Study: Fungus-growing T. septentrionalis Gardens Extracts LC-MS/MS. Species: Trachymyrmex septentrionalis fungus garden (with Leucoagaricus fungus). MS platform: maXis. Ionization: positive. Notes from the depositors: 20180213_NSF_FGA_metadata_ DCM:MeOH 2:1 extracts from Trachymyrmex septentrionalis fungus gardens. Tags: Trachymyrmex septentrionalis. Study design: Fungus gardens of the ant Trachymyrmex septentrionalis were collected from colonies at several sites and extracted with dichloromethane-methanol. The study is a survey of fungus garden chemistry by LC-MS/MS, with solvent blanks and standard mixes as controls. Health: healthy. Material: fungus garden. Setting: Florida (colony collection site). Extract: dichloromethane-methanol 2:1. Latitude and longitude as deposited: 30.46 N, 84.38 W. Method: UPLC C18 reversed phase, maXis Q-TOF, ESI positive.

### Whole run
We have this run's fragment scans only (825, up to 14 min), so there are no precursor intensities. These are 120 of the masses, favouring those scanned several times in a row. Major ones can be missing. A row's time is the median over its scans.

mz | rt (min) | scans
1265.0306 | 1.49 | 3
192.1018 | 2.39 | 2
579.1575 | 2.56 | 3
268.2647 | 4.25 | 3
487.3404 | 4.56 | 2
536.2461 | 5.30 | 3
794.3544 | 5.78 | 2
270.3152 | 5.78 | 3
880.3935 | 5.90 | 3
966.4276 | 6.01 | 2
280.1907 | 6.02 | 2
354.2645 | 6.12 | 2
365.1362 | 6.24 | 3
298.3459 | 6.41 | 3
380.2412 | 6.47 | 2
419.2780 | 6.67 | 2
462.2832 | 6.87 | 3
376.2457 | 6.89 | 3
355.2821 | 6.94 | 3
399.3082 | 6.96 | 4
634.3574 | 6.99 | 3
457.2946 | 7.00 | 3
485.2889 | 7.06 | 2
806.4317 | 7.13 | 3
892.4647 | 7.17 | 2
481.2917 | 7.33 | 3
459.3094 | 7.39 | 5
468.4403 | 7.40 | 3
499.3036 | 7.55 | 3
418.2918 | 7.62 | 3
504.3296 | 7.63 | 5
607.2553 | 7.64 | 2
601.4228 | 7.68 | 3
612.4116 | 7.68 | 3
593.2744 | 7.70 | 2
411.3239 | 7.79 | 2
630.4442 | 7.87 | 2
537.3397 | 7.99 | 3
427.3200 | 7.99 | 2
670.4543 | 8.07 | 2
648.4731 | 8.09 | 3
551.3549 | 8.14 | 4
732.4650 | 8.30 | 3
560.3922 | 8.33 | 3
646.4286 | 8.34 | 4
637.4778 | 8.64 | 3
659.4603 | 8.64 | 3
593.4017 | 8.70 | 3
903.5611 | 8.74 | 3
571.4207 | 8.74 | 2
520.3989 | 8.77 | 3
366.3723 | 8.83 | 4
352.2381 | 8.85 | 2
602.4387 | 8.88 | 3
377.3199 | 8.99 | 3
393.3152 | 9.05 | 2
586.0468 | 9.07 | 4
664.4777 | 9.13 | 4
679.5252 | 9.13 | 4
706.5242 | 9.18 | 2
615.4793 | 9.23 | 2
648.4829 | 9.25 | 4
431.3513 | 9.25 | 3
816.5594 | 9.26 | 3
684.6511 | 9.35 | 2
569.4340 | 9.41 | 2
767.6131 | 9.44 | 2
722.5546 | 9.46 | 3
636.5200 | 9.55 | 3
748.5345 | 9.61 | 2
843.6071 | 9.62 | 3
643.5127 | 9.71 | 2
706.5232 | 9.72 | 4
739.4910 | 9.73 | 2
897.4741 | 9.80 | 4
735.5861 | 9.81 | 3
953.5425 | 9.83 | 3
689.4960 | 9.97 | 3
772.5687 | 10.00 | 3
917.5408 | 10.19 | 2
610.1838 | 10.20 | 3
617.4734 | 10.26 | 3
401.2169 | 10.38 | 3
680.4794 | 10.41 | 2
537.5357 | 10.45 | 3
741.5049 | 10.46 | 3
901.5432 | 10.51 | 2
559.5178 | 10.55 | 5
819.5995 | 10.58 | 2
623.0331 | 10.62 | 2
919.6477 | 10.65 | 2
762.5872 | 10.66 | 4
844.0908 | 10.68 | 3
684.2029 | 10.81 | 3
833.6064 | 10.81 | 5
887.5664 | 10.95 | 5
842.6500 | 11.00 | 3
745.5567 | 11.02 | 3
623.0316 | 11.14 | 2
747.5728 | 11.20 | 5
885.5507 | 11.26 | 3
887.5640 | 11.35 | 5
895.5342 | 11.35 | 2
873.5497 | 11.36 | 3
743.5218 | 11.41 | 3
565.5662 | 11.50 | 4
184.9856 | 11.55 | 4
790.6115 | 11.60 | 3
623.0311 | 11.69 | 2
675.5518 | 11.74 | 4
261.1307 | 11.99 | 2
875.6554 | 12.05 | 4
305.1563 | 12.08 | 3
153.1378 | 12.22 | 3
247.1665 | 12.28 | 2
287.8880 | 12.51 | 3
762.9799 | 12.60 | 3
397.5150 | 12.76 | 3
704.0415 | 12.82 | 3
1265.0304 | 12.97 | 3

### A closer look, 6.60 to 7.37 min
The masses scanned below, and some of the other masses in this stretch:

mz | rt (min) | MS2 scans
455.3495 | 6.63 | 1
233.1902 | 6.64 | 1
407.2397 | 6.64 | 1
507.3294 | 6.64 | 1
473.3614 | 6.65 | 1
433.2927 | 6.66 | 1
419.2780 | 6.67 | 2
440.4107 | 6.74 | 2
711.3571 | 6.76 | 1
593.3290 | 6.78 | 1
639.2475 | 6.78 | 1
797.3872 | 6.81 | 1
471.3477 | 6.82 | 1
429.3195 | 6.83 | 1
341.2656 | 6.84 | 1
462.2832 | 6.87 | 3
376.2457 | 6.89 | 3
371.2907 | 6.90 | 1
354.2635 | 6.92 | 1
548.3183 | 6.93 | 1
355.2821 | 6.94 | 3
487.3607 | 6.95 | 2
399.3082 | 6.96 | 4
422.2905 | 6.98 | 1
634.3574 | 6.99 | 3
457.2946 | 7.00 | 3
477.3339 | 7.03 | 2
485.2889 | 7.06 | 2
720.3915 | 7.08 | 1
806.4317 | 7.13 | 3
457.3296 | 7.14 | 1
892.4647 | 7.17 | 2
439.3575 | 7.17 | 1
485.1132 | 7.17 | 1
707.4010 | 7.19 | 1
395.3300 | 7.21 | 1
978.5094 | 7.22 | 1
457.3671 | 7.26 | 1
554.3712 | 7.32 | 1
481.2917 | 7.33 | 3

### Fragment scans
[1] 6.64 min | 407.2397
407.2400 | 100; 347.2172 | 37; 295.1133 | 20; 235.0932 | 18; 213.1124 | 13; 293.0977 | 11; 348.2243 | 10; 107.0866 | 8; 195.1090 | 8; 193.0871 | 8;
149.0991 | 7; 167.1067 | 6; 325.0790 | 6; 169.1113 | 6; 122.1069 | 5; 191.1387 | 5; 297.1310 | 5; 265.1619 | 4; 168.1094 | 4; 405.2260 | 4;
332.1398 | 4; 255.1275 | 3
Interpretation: Ion C21H36NaO6+, likely [M+Na]+ of C21H36O6; structure open. Estimated probability 0.91.
Peak assignments:
  107.0866: C8H11+
  167.1067: C10H15O2+
  193.0871: C11H13O3+
  213.1124: C11H17O4+
  235.0932: C11H16NaO4+
  293.0977: C13H18NaO6+
  295.1133: C13H20NaO6+
  297.1310: C13H22NaO6+
  347.2172: C19H32NaO4+ (C2H4O2 lost)
  407.2400: precursor

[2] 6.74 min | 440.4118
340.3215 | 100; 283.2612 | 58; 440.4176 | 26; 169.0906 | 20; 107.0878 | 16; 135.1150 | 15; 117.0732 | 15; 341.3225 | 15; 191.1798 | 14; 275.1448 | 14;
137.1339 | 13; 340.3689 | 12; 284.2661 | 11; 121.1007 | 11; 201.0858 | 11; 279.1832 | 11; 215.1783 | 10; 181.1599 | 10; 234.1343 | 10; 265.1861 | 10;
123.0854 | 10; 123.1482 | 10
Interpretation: Tentative composition C27H54NO3+. A better scan would help confirm this. Estimated probability 0.79.
Chance of each structure for C27H53NO3 [M+H]+:
  CCCCCCCCCCCCCCCC(=O)OCCN1C(C)(C)CC(O)CC1(C)C (in silico) (0.16)
  something else (0.84)
Peak assignments:
  121.1007: C9H13+
  181.1599: C12H21O+
  191.1798: C14H23+
  215.1783: C16H23+
  283.2612: C18H35O2+
  340.3215: C21H42NO2+

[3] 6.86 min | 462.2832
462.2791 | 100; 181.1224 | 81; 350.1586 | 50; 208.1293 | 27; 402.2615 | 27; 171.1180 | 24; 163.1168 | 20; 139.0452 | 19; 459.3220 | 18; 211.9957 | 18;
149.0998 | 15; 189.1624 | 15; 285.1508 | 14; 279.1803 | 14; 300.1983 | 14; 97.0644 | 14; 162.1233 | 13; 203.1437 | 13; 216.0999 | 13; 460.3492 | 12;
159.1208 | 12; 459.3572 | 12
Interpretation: Losses from the precursor: C2H4O2 to 402.2615. Low-mass fragments fit 171.1180 C13H15+, 162.1233 C6H16N3O2+. No formula scored well. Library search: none.

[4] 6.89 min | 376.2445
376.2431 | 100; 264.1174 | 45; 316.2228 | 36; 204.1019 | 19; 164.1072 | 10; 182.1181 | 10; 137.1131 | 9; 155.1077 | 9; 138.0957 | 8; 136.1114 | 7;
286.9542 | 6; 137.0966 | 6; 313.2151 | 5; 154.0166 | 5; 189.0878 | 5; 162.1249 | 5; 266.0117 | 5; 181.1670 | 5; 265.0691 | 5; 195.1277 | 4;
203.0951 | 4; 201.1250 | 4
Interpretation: Tentative composition C20H35NNaO4+. Estimated probability 0.80.
Peak assignments:
  136.1114: C9H14N+
  137.0966: C9H13O+
  155.1077: C9H15O2+
  162.1249: C9H17NNa+
  164.1072: C10H14NO+
  182.1181: C10H16NO2+
  189.0878: C10H14NaO2+
  201.1250: C12H18NaO+
  204.1019: C12H14NO2+
  313.2151: C19H30NaO2+ (CH5NO2 lost)
  316.2228: C18H31NNaO2+ (C2H4O2 lost)
  376.2431: precursor

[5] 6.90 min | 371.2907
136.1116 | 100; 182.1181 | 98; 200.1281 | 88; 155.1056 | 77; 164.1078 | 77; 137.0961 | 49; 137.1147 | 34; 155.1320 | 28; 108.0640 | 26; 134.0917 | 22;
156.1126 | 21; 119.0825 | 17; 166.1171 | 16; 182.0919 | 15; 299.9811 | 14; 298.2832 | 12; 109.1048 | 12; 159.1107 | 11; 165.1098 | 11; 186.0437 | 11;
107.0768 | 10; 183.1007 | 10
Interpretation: Ion C20H39N2O4+, likely [M+NH4]+ of C20H35NO4; structure open. Estimated probability 0.92. Likely class: Fatty Acyls.
Peak assignments:
  119.0825: C4H11N2O2+
  136.1116: C9H14N+
  137.0961: C9H13O+
  155.1056: C9H15O2+
  164.1078: C10H14NO+
  182.1181: C10H16NO2+
  183.1007: C10H15O3+
  200.1281: C10H18NO3+

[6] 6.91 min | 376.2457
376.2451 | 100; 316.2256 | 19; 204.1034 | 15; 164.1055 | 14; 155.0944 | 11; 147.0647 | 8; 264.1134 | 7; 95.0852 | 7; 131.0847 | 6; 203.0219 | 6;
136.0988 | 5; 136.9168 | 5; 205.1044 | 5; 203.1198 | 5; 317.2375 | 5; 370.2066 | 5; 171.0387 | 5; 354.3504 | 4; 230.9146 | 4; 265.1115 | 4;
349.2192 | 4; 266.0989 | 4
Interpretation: Elutes with scan 5, and the two masses fit one molecule, C20H35NO4, as [M+NH4]+ there and [M+Na]+ here. That would make the ion C20H35NNaO4+.
Peak assignments:
  95.0852: C7H11+
  131.0847: C10H11+
  147.0647: C6H11O4+
  164.1055: C8H15NNaO+
  204.1034: C12H14NO2+
  316.2256: C18H31NNaO2+ (C2H4O2 lost)
  317.2375: C20H31NO2+•
  376.2451: precursor

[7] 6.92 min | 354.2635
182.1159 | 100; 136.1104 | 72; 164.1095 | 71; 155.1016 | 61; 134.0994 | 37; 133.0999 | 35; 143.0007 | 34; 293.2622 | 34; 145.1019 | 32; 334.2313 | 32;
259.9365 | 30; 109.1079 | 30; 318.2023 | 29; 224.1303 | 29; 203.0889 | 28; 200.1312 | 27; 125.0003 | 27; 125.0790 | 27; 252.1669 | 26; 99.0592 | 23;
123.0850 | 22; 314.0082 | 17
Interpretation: Tentative composition C20H36NO4+. Some main peaks are unassigned, so the spectrum may be mixed.

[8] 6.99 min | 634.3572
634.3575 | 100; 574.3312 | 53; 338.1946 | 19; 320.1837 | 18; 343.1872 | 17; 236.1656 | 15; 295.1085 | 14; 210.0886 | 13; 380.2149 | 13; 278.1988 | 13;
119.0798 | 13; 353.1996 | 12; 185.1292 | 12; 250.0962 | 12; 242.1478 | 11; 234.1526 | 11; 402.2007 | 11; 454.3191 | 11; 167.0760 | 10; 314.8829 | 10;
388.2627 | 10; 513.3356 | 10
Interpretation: Tentative composition C30H48N7O8+. This spectrum alone may not be enough to confirm it. Estimated probability 0.54.
Peak assignments:
  185.1292: C9H17N2O2+
  210.0886: C9H12N3O3+
  236.1656: C14H22NO2+
  242.1478: C6H20N5O5+
  278.1988: C14H24N5O+
  295.1085: C17H15N2O3+
  353.1996: C20H25N4O2+
  380.2149: C14H30N5O7+
  574.3312: C28H44N7O6+ (C2H4O2 lost)
  634.3575: precursor

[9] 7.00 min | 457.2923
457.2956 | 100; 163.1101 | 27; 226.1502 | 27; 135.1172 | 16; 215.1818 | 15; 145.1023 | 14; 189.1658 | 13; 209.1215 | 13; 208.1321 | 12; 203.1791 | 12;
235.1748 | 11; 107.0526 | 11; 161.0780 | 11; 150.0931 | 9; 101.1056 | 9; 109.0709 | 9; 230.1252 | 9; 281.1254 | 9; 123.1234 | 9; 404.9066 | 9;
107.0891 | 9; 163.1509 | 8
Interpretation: Low-mass fragments fit 145.1023 C11H13+, 135.1172 C10H15+. No formula scored well. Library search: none.

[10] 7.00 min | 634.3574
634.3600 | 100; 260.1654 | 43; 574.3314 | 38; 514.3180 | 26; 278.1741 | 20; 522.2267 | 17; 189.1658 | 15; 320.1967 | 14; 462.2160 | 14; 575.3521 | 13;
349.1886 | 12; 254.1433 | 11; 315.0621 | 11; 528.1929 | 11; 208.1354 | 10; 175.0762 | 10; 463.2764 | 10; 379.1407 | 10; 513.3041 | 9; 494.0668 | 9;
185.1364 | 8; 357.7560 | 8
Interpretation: Tentative composition C30H48N7O8+. This spectrum alone may not be enough to confirm it. Estimated probability 0.58.
Peak assignments:
  175.0762: C11H11O2+
  254.1433: C16H18N2O+•
  260.1654: C16H22NO2+
  320.1967: C17H26N3O3+
  379.1407: C19H23O8+
  463.2764: C20H39N4O8+
  514.3180: C26H40N7O4+
  574.3314: C28H44N7O6+ (C2H4O2 lost)
  575.3521: C29H47N6O6+ (CHNO2 lost)
  634.3600: precursor

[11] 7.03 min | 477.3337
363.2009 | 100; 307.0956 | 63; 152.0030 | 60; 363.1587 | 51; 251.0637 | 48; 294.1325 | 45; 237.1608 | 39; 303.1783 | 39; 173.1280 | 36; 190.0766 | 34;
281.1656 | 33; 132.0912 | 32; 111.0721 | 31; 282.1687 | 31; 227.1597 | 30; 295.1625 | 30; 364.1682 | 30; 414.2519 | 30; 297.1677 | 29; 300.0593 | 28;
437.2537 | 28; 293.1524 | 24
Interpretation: Ion formula C30H46NaO3+; adduct and structure open. Another ion of the same compound would help confirm this.

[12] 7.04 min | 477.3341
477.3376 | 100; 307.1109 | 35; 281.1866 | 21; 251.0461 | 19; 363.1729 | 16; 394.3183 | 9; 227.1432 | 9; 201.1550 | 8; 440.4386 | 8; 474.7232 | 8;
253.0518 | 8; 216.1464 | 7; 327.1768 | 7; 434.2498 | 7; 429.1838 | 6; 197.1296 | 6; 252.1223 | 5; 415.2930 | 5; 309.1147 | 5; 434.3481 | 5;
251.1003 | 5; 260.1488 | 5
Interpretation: Ion formula C30H46NaO3+; adduct and structure open. Another ion of the same compound would help confirm this.

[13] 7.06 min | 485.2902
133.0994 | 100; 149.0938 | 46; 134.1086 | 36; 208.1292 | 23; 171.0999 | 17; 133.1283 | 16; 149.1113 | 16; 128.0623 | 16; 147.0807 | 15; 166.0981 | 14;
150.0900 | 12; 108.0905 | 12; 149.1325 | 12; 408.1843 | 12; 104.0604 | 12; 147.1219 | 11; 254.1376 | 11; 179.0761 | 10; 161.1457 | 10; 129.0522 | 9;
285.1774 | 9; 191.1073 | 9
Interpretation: Tentative composition C29H41O6+. Some main peaks are unassigned, so the spectrum may be mixed.

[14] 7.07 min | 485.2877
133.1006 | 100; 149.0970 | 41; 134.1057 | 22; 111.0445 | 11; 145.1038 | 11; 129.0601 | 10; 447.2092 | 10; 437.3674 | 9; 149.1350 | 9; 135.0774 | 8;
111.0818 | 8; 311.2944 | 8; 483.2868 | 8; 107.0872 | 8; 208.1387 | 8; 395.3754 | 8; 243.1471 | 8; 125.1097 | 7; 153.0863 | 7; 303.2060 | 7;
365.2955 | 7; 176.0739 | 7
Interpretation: Likely CCCc1ccc(C2OC(C(O)CO)C3OC(c4ccc(CCC)cc4)OC(CCC)C3O2)cc1 (C29H40O6, [M+H]+). Estimated probability 0.83.
Chance of each structure for C29H40O6 [M+H]+:
  CCCc1ccc(C2OC(C(O)CO)C3OC(c4ccc(CCC)cc4)OC(CCC)C3O2)cc1 (0.83)
  something else (0.17)
Peak assignments:
  111.0445: C6H7O2+
  111.0818: C7H11O+
  133.1006: C10H13+
  149.0970: C10H13O+

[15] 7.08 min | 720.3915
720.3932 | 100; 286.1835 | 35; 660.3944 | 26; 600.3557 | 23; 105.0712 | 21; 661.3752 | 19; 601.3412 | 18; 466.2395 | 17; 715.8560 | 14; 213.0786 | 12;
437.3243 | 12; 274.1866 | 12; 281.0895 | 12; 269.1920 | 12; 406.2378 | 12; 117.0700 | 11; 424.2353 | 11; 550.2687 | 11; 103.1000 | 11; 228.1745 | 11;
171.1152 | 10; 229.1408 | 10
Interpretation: Low-mass fragments fit 117.0700 C9H9+, 105.0712 C8H9+. No formula scored well. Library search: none.

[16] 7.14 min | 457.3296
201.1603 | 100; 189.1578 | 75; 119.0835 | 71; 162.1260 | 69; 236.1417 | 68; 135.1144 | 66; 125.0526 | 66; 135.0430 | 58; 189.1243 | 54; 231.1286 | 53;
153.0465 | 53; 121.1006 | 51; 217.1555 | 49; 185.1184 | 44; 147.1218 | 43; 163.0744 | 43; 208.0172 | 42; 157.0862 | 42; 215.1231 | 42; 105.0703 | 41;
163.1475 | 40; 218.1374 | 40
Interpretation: Tentative composition C29H45O4+. A better scan would help confirm this. Some main peaks are unassigned, so the spectrum may be mixed.

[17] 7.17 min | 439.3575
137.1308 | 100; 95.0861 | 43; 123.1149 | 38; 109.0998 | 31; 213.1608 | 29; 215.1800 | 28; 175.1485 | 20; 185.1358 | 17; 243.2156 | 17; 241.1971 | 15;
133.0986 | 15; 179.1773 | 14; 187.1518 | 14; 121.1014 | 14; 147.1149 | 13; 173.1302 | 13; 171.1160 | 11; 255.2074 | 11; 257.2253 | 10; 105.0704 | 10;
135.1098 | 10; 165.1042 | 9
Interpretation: Ion formula C30H47O2+; adduct and structure open. Some main peaks are unassigned, so the spectrum may be mixed.

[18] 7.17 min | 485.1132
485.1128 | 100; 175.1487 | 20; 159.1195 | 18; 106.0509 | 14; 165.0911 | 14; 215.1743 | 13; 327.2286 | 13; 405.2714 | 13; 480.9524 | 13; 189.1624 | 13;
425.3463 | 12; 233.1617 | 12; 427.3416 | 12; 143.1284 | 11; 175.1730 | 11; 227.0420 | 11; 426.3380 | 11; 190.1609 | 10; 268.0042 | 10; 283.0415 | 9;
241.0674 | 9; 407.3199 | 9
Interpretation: Tentative composition C23H21F3N2NaO3S+. Another ion of the same compound would help confirm this.

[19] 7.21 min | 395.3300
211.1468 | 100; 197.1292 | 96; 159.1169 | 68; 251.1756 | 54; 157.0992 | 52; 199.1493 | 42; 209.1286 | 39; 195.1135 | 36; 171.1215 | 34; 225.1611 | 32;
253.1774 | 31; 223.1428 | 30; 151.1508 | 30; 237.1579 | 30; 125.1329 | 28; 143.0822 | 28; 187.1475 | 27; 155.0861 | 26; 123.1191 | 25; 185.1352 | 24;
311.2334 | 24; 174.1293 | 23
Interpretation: Tentative composition C28H43O+. Some main peaks are unassigned, so the spectrum may be mixed.

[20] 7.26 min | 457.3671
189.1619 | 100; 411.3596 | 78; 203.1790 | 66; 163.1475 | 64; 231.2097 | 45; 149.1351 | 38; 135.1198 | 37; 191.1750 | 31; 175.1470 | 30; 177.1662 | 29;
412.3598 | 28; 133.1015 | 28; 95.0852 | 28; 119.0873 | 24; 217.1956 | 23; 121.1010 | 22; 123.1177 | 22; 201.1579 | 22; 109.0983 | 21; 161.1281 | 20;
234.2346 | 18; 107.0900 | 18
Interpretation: Ion C30H49O3+, likely [M+H]+ of C30H48O3; structure open.

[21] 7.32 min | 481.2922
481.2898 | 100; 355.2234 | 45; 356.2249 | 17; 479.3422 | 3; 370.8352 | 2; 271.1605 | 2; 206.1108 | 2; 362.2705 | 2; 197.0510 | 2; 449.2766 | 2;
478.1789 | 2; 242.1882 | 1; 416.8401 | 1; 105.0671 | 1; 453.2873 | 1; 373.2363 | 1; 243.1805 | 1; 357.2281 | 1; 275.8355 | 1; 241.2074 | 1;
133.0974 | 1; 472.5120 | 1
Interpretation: Ion C28H42NaO5+, likely [M+Na]+ of C28H42O5; structure open. A better scan would help confirm this. Estimated probability 0.77.
Chance of each structure for C28H42O5 [M+Na]+:
  Chaxine B, CC(C)C(C)C=CC(C)C1CCC2C(=CC(=O)OC3(C)CCC(O)CC3=O)C(=O)CCC21C (0.30)
  CC(C)C(C)C=CC(C)C1CCC2C(=CC(=O)OC3CCC(C)(O)C(=O)C3)C(=O)CCC21C (0.03)
  something else (0.67)
Peak assignments:
  355.2234: C21H32NaO3+
  481.2898: precursor

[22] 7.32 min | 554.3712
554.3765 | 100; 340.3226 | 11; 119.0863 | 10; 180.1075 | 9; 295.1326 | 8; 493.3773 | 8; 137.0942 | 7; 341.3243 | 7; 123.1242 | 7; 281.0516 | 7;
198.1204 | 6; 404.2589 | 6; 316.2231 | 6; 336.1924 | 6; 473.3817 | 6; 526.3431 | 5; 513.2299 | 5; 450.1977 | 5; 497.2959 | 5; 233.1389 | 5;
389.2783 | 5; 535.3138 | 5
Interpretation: Losses from the precursor: C2H4 to 526.3431. Low-mass fragments fit 119.0863 C9H11+. No formula scored well. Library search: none.

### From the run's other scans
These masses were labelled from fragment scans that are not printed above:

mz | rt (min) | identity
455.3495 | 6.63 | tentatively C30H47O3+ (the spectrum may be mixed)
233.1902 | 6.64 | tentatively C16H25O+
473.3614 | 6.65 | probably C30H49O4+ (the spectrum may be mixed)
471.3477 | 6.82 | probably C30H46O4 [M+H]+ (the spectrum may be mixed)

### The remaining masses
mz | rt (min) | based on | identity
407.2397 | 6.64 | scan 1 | probably C21H36O6 [M+Na]+
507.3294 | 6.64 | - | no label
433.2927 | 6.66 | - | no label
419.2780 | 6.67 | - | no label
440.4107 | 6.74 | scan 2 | tentatively C27H54NO3+
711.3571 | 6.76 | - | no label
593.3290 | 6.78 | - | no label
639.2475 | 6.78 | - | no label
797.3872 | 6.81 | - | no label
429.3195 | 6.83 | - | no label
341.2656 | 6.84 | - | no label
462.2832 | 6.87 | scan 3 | no label
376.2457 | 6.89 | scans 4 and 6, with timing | probably [M+Na]+ of the molecule that gives 371.2907 (C20H35NO4)
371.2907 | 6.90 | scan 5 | probably C20H35NO4 [M+NH4]+
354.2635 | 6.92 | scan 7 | tentatively C20H36NO4+ (the spectrum may be mixed)
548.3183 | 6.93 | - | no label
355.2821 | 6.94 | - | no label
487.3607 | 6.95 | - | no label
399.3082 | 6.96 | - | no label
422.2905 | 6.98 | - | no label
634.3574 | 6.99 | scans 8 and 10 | tentatively C30H48N7O8+
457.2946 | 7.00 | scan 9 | no label
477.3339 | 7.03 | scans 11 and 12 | probably C30H46NaO3+
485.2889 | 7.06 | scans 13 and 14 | likely CCCc1ccc(C2OC(C(O)CO)C3OC(c4ccc(CCC)cc4)OC(CCC)C3O2)cc1, C29H40O6 [M+H]+
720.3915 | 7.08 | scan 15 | no label
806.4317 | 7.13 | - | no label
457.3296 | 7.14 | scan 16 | tentatively C29H45O4+ (the spectrum may be mixed)
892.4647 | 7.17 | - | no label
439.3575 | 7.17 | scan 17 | probably C30H47O2+ (the spectrum may be mixed)
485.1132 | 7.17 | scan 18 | tentatively C23H21F3N2NaO3S+
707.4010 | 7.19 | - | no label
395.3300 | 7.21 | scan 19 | tentatively C28H43O+ (the spectrum may be mixed)
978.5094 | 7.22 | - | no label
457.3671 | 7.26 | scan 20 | probably C30H48O3 [M+H]+
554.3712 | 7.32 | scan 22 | no label
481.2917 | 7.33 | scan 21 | probably C28H42O5 [M+Na]+

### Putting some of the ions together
- At 6.90 min, 2 masses probably come from one molecule, C20H35NO4: 371.2907 [M+NH4]+ and 376.2457 [M+Na]+.